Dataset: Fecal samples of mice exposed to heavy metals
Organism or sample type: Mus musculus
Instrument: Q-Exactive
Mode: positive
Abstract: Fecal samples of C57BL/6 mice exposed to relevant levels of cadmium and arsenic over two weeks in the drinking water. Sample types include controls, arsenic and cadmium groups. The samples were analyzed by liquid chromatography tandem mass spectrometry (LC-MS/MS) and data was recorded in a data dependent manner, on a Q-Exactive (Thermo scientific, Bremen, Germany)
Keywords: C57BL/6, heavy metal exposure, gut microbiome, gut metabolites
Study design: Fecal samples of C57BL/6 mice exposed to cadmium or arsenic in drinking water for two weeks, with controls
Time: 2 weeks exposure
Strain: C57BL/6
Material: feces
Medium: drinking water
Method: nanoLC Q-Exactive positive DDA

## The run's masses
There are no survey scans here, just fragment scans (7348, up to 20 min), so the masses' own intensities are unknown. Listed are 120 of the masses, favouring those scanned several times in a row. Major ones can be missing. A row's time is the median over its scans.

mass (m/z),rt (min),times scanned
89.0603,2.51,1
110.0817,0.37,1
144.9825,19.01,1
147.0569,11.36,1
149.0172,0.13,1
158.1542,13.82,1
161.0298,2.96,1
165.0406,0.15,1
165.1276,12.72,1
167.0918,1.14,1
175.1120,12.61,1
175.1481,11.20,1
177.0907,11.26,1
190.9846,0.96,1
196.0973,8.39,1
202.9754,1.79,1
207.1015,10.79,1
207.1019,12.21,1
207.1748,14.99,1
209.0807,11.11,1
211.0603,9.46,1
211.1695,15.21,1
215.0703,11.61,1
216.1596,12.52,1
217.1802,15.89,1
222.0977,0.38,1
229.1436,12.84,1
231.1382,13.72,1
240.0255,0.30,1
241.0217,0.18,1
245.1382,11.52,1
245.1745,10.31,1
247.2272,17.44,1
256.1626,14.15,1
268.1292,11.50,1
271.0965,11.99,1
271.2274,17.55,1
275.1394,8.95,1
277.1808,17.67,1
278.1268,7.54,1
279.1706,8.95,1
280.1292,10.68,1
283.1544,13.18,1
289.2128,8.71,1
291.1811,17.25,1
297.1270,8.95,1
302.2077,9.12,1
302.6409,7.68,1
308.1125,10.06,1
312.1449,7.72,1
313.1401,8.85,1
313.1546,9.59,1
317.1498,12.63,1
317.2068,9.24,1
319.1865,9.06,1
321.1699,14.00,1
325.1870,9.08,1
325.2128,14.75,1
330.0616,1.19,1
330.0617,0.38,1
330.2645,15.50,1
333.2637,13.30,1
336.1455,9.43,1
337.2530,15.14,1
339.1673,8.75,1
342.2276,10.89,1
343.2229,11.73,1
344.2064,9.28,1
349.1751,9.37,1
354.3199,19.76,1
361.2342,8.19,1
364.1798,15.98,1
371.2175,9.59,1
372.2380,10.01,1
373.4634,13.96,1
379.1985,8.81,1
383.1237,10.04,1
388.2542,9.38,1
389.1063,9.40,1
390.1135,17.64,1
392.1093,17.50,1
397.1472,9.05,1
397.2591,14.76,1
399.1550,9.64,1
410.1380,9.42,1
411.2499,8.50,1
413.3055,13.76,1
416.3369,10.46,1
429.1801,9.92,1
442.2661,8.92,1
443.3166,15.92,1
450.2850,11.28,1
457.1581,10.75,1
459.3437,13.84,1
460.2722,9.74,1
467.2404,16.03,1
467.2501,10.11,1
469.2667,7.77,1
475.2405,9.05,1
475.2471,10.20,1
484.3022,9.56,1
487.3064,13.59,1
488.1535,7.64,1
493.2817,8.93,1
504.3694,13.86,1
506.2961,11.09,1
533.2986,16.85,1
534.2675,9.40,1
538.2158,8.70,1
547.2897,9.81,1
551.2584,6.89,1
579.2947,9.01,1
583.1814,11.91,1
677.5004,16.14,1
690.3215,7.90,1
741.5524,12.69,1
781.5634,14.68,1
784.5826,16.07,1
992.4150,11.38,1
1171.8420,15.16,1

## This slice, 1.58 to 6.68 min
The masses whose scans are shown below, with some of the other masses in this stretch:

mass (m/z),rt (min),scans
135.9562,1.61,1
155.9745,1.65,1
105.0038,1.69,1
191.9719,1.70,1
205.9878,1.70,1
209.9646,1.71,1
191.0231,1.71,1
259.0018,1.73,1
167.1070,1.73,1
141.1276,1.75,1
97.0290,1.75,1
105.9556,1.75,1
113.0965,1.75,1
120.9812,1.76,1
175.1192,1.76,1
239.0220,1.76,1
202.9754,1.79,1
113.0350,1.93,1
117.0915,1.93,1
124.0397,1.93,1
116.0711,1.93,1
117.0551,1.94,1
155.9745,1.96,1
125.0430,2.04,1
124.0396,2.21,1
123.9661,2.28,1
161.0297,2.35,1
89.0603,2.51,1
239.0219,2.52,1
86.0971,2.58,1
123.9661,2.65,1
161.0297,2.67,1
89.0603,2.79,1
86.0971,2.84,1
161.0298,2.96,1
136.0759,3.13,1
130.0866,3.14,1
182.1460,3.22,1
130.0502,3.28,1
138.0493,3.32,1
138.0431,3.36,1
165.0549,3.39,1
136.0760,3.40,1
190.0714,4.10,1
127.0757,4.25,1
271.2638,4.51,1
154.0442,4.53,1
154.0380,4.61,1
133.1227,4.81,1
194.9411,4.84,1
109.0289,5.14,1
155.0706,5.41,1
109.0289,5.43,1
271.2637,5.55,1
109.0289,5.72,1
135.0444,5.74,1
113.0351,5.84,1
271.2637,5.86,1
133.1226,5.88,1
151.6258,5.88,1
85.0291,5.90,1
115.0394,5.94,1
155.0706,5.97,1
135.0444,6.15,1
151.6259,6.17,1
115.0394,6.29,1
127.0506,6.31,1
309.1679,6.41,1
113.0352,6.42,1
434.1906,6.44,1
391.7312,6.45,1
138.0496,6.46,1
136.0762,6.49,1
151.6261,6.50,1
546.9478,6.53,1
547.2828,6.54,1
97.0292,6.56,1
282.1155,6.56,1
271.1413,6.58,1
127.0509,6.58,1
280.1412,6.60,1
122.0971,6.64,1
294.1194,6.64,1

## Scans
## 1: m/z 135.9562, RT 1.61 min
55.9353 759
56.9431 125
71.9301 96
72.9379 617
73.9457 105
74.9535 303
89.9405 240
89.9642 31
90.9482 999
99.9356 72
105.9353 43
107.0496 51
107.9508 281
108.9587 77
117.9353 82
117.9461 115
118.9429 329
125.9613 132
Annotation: Reads as inorganic or metal-containing ion. Estimated probability 0.80.

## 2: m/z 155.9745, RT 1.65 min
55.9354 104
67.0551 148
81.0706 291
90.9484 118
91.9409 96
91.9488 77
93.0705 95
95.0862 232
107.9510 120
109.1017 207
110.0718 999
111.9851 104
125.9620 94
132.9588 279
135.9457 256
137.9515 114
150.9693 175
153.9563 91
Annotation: Reads as inorganic or metal-containing ion. A better scan would help confirm this. Estimated probability 0.78.

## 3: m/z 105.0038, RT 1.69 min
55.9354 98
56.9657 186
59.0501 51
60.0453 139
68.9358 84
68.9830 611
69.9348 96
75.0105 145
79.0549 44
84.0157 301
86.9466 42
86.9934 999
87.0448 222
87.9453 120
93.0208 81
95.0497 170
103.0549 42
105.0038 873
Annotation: Precursor loses H2O to 86.9934, 2 H2O to 68.9830.

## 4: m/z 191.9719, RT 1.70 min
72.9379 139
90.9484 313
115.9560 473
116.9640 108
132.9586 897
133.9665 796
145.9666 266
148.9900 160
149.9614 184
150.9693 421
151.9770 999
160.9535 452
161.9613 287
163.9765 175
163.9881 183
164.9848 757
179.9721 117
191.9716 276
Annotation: Reads as inorganic or metal-containing ion. Estimated probability 0.80.

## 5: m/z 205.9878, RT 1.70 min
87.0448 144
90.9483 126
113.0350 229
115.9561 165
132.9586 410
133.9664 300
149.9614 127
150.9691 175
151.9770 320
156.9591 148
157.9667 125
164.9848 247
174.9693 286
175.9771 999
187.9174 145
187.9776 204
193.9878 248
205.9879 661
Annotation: Reads as inorganic or metal-containing ion. Estimated probability 0.80.

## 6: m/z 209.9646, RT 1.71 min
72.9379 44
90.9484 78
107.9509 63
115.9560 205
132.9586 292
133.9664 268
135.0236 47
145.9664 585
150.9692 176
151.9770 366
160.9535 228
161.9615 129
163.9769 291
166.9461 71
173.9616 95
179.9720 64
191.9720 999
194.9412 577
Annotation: Reads as inorganic or metal-containing ion. Estimated probability 0.80.

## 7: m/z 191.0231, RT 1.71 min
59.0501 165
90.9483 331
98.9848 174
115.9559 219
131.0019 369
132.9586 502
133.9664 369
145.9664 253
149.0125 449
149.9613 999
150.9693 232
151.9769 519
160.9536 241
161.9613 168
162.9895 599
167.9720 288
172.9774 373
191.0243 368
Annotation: Reads as inorganic or metal-containing ion. Estimated probability 0.80.

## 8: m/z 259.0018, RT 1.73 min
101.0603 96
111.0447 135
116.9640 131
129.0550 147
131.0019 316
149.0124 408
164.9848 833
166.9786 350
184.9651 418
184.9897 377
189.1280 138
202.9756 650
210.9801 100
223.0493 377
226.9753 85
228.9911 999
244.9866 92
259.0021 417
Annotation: Probably not a sample metabolite as such: iron adduct ion, FeC7H11N2O5+. Estimated probability 0.79.

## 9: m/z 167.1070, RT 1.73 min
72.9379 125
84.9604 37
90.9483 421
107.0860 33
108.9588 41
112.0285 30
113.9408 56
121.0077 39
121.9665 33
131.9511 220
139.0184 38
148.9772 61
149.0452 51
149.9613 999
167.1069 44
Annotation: C10H15O2+; most likely C10H14O2 as [M+H]+. No structure assigned. Much of the strong signal is not assigned to this ion.

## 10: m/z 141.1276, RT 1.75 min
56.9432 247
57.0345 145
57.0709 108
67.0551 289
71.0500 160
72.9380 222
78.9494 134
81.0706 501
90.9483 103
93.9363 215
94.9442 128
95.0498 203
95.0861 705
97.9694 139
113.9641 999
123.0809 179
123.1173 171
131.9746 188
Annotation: C9H17O+; most likely C9H16O as [M+H]+. No structure assigned. Much of the strong signal is not assigned to this ion.

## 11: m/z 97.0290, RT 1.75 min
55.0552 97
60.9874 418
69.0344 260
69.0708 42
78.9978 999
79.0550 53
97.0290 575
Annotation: Tentative composition C5H5O2+. This spectrum alone may not be enough to confirm it.

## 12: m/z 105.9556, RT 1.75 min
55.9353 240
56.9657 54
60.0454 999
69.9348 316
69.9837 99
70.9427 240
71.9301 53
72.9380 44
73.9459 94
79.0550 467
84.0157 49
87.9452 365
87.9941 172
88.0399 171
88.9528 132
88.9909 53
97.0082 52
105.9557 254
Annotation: Precursor loses H2O to 87.9452, 2 H2O to 69.9348.

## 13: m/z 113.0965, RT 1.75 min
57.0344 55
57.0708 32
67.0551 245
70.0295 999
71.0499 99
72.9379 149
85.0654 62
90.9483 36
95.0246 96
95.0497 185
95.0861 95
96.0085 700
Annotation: C7H13O+; most likely C7H12O as [M+H]+. No structure assigned.

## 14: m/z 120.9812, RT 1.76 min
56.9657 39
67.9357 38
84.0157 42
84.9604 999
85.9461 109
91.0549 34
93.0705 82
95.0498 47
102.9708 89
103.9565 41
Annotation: Probably not a sample metabolite as such: calcium adduct ion, CaCH5O4+. Estimated probability 0.77.

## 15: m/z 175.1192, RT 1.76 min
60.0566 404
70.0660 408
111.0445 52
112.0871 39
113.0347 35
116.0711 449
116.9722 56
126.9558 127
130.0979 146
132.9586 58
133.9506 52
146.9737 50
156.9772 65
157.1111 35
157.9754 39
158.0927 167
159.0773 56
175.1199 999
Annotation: Likely Arginine, NC(N)=NCCCC(N)C(=O)O (C6H14N4O2, [M+H]+). Estimated probability 0.83. Likely class: Carboxylic acids and derivatives.
Ranked candidates for C6H14N4O2 [M+H]+:
  0.83 Arginine, NC(N)=NCCCC(N)C(=O)O
  0.17 other
Fragment ions:
  175.1199 C6H15N4O2+ precursor
  158.0927 C6H12N3O2+ (loss of NH3)
  130.0979 C5H12N3O+ (loss of CH3NO)
  116.0711 C5H10NO2+ (*CCCC(N)C(=O)O)
  112.0871 C5H10N3+ (loss of CH5NO2)
  70.0660 C4H8N+ (loss of C2H7N3O2)

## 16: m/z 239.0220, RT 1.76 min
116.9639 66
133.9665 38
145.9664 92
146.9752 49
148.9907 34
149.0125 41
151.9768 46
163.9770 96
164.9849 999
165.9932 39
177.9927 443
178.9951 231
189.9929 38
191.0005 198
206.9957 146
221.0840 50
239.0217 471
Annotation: Probably not a sample metabolite as such: iron adduct ion, FeC6H15O6+. Estimated probability 0.93.

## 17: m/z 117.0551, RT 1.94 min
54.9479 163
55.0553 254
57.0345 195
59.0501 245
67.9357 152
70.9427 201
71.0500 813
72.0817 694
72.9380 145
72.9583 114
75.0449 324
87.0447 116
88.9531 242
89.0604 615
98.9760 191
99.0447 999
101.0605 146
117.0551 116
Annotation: C5H9O3+; most likely C5H8O3 as [M+H]+. No structure assigned. Estimated probability 0.94.
Ranked candidates for C5H8O3 [M+H]+:
  0.13 Levulinic acid, CC(=O)CCC(=O)O
  0.03 5-hydroxypentane-2,3-dione, CC(=O)C(=O)CCO
  0.84 other
Fragment ions:
  117.0551 C5H9O3+ precursor
  99.0447 C5H7O2+ (loss of H2O)
  89.0604 C4H9O2+ (loss of CO)
  87.0447 C4H7O2+ (loss of CH2O)
  75.0449 C3H7O2+ (loss of C2H2O)
  71.0500 C4H7O+ (loss of CH2O2)
  59.0501 C3H7O+ (loss of C2H2O2)
  57.0345 C3H5O+ (loss of C2H4O2)
  55.0553 C4H7+ (loss of CH2O3)

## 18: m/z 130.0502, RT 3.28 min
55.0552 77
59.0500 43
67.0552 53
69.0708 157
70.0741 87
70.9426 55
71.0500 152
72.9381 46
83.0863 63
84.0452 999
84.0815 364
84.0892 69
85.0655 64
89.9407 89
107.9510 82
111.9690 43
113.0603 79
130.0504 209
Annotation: Ion formula C5H8NO3+; adduct and structure open. Estimated probability 0.92.
Ranked candidates:
  0.23 Pyroglutamic acid, O=C1CCC(C(=O)O)N1 as [M+H]+
  0.16 glutamic acid, NC(CCC(=O)O)C(=O)O as [M+H-H2O]+
  0.06 4-hydroxy-2,3-dihydro-1H-pyrrole-2-carboxylic acid, O=C(O)C1CC(O)=CN1 as [M+H]+
  0.55 other
Fragment ions:
  130.0504 C5H8NO3+ precursor
  84.0452 C4H6NO+ (loss of CH2O2)
  71.0500 C4H7O+ (loss of CHNO2)
  59.0500 C3H7O+ (loss of C2HNO2)
  55.0552 C4H7+ (loss of CHNO3)

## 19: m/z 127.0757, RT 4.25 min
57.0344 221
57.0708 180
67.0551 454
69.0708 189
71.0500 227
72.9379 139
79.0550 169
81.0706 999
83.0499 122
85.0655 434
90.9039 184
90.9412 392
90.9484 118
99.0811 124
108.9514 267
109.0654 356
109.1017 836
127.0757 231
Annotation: Ion formula C7H11O2+; adduct and structure open. Estimated probability 1.00.
Fragment ions:
  127.0757 C7H11O2+ precursor
  109.0654 C7H9O+ (loss of H2O)
  99.0811 C6H11O+ (loss of CO)
  85.0655 C5H9O+ (loss of C2H2O)
  83.0499 C5H7O+ (loss of C2H4O)
  81.0706 C6H9+ (loss of CH2O2)
  79.0550 C6H7+ (loss of CH4O2)
  71.0500 C4H7O+ (loss of C3H4O)
  69.0708 C5H9+ (loss of C2H2O2)
  67.0551 C5H7+ (loss of C2H4O2)
  57.0708 C4H9+ (loss of C3H2O2)
  57.0344 C3H5O+ (loss of C4H6O)

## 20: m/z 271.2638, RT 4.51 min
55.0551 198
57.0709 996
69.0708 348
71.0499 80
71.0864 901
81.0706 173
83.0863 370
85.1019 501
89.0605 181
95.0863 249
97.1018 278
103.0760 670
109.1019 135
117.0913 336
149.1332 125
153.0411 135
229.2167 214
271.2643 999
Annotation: C17H35O2+; most likely C17H34O2 as [M+H]+. No structure assigned. Estimated probability 0.97. Likely class: Fatty Acyls.
Ranked candidates for C17H34O2 [M+H]+:
  0.38 Methyl hexadecanoate, CCCCCCCCCCCCCCCC(=O)OC
  0.62 other
Fragment ions:
  271.2643 C17H35O2+ precursor
  229.2167 C14H29O2+ (loss of C3H6)
  149.1332 C11H17+
  117.0913 C6H13O2+ (loss of C11H22)
  109.1019 C8H13+
  103.0760 C5H11O2+ (loss of C12H24)
  97.1018 C7H13+ (loss of C10H22O2)
  95.0863 C7H11+
  85.1019 C6H13+ (loss of C11H22O2)
  83.0863 C6H11+ (loss of C11H24O2)
  81.0706 C6H9+
  71.0864 C5H11+
  71.0499 C4H7O+
  69.0708 C5H9+
  57.0709 C4H9+
  55.0551 C4H7+

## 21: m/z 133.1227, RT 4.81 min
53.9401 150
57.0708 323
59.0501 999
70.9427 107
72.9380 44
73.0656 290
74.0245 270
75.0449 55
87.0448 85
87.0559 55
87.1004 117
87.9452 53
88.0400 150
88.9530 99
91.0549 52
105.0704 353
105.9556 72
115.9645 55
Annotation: C7H17O2+; most likely C7H16O2 as [M+H]+. No structure assigned. Estimated probability 0.90.
Fragment ions:
  75.0449 C3H7O2+ (loss of C4H10)
  73.0656 C4H9O+ (loss of C3H8O)
  59.0501 C3H7O+ (loss of C4H10O)
  57.0708 C4H9+ (loss of C3H8O2)

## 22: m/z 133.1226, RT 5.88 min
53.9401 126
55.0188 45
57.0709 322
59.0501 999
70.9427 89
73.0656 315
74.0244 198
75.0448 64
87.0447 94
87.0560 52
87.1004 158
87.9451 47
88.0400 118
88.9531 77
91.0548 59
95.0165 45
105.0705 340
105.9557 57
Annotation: C7H17O2+; most likely C7H16O2 as [M+H]+. No structure assigned. Estimated probability 0.90.
Fragment ions:
  75.0448 C3H7O2+ (loss of C4H10)
  73.0656 C4H9O+ (loss of C3H8O)
  59.0501 C3H7O+ (loss of C4H10O)
  57.0709 C4H9+ (loss of C3H8O2)

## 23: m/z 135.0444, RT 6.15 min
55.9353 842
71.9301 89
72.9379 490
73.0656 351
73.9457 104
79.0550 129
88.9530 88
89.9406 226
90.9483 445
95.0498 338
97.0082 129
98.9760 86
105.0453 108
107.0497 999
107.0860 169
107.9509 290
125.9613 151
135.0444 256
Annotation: Ion formula C8H7O2+; adduct and structure open. Much of the strong signal is not assigned to this ion.

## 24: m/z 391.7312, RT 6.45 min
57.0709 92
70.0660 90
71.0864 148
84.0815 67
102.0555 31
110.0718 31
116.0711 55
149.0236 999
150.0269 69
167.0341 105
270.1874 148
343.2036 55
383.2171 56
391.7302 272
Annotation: Low-mass fragments fit 116.0711 C5H10NO2+, 84.0815 C5H10N+, 71.0864 C5H11+, 70.0660 C4H8N+, 57.0709 C4H9+.

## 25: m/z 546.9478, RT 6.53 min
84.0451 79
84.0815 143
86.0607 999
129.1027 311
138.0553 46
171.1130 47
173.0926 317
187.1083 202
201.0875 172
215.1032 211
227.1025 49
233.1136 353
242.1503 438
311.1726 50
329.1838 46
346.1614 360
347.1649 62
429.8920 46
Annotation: Low-mass fragments fit 173.0926 C7H13N2O3+, 86.0607 C4H8NO+, 84.0815 C5H10N+, 84.0451 C4H6NO+.

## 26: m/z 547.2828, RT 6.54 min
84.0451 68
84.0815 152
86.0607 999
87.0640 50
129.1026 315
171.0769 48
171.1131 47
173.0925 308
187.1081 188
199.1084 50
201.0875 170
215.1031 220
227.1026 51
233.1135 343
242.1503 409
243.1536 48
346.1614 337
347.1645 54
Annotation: Low-mass fragments fit 173.0925 C7H13N2O3+, 86.0607 C4H8NO+, 84.0815 C5H10N+, 84.0451 C4H6NO+.

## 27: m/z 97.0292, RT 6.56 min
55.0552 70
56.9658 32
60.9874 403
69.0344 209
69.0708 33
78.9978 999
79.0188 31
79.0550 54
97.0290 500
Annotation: Tentative composition C5H5O2+. Possibly formed in the source.

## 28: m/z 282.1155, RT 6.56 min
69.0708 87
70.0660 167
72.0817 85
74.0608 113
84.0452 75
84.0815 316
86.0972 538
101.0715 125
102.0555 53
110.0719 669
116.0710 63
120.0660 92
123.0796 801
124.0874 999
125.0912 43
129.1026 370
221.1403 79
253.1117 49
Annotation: Low-mass fragments fit 120.0660 C4H10NO3+, 116.0710 C5H10NO2+, 102.0555 C4H8NO2+, 86.0972 C5H12N+, 84.0815 C5H10N+, 84.0452 C4H6NO+, 74.0608 C3H8NO+, 72.0817 C4H10N+, 70.0660 C4H8N+, 69.0708 C5H9+.

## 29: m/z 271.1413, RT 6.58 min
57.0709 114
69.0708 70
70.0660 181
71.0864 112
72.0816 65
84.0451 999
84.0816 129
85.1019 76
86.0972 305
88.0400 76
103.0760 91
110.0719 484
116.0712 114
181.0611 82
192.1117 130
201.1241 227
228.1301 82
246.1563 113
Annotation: Low-mass fragments fit 116.0712 C5H10NO2+, 103.0760 C5H11O2+, 88.0400 C3H6NO2+, 86.0972 C5H12N+, 85.1019 C6H13+, 84.0816 C5H10N+, 84.0451 C4H6NO+, 72.0816 C4H10N+, 71.0864 C5H11+, 70.0660 C4H8N+, 69.0708 C5H9+, 57.0709 C4H9+. Formula candidates: C11H19N4O4+, score 0.10.

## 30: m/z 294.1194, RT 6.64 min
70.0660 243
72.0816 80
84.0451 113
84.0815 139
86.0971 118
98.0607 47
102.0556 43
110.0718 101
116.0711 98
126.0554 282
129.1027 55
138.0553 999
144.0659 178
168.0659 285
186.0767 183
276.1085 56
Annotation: [M+H]+ of C11H19NO8; best candidate, uncertain: N-Acetylmuramic Acid, CC(=O)NC1C(O)OC(CO)C(O)C1OC(C)C(=O)O. Estimated probability 0.59. Likely class: Organooxygen compounds.
Ranked candidates for C11H19NO8 [M+H]+:
  0.66 N-Acetylmuramic Acid, CC(=O)NC1C(O)OC(CO)C(O)C1OC(C)C(=O)O
  0.34 other
Fragment ions:
  276.1085 C11H18NO7+ (loss of H2O)
  186.0767 C8H12NO4+ (loss of C3H8O4)
  168.0659 C8H10NO3+
  144.0659 C6H10NO3+ (loss of C5H10O5)
  138.0553 C7H8NO2+
  126.0554 C6H8NO2+ (loss of C5H12O6)
  116.0711 C5H10NO2+ (loss of C6H10O6)
  102.0556 C4H8NO2+ (loss of C7H12O6)
  98.0607 C5H8NO+ (loss of C6H12O7)
  86.0971 C5H12N+
  84.0815 C5H10N+
  84.0451 C4H6NO+
  72.0816 C4H10N+
  70.0660 C4H8N+

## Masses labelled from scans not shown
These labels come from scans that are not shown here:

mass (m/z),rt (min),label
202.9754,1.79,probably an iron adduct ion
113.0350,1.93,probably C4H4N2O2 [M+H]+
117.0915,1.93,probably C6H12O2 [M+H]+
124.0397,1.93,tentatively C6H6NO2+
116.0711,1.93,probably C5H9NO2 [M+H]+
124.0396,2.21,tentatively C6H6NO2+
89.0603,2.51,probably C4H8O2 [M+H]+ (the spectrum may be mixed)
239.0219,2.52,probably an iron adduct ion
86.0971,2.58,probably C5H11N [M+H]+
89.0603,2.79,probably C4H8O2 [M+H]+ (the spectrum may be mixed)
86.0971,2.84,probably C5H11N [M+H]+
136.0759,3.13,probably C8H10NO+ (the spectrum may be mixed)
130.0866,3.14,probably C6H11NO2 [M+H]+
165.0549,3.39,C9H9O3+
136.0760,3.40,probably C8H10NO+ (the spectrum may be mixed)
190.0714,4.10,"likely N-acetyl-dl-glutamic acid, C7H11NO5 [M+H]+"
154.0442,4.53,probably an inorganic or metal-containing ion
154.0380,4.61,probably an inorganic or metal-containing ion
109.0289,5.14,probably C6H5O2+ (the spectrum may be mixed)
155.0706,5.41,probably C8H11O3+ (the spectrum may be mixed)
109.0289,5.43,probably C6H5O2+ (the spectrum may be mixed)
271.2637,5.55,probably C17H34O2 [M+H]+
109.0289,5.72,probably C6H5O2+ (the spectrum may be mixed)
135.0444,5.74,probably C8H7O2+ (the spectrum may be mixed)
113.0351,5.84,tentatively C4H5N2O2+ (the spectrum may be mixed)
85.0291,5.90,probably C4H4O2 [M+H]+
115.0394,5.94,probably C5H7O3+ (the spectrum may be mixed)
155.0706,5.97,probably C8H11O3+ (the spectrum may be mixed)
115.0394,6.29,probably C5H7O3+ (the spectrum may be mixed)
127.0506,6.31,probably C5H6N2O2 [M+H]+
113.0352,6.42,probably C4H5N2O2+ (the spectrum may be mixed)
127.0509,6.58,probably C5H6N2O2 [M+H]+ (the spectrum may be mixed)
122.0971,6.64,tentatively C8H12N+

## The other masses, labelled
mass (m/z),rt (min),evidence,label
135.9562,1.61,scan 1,probably an inorganic or metal-containing ion
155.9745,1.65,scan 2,probably an inorganic or metal-containing ion
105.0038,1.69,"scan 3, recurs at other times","unlabelled (perhaps background, or a peak's tail)"
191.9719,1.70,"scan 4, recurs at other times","probably an inorganic or metal-containing ion (perhaps background, or a peak's tail)"
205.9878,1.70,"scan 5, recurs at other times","probably an inorganic or metal-containing ion (perhaps background, or a peak's tail)"
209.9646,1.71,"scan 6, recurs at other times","probably an inorganic or metal-containing ion (perhaps background, or a peak's tail)"
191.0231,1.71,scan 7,probably an inorganic or metal-containing ion
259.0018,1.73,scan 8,probably an iron adduct ion
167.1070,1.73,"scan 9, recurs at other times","probably C10H14O2 [M+H]+ (the spectrum may be mixed) (perhaps background, or a peak's tail)"
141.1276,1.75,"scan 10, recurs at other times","probably C9H16O [M+H]+ (the spectrum may be mixed) (perhaps background, or a peak's tail)"
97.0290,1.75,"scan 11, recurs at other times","tentatively C5H5O2+ (perhaps background, or a peak's tail)"
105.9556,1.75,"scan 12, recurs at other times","unlabelled (perhaps background, or a peak's tail)"
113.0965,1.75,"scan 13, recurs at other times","probably C7H12O [M+H]+ (perhaps background, or a peak's tail)"
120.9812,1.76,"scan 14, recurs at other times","probably a calcium adduct ion (perhaps background, or a peak's tail)"
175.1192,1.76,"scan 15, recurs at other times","likely Arginine, C6H14N4O2 [M+H]+ (perhaps background, or a peak's tail)"
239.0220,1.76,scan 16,probably an iron adduct ion
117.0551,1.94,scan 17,probably C5H8O3 [M+H]+
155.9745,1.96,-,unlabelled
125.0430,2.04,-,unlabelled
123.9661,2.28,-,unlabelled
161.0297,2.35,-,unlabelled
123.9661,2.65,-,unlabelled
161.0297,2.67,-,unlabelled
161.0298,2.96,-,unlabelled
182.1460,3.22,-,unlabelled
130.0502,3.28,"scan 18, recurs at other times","C5H8NO3+ (perhaps background, or a peak's tail)"
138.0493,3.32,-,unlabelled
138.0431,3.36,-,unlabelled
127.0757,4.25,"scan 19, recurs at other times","C7H11O2+ (perhaps background, or a peak's tail)"
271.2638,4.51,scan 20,probably C17H34O2 [M+H]+
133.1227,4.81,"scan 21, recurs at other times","probably C7H16O2 [M+H]+ (perhaps background, or a peak's tail)"
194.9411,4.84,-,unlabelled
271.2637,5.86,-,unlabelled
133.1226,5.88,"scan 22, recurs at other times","probably C7H16O2 [M+H]+ (perhaps background, or a peak's tail)"
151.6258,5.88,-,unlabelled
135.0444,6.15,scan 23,probably C8H7O2+ (the spectrum may be mixed)
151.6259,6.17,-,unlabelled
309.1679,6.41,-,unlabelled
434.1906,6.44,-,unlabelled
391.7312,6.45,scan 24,unlabelled
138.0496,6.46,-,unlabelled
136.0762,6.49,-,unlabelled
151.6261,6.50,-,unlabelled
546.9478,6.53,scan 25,unlabelled
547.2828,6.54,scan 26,unlabelled
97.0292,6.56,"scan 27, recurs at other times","tentatively C5H5O2+ (perhaps background, or a peak's tail)"
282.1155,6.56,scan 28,unlabelled
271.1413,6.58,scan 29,unlabelled
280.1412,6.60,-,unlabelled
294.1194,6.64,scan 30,"tentatively N-Acetylmuramic Acid, C11H19NO8 [M+H]+"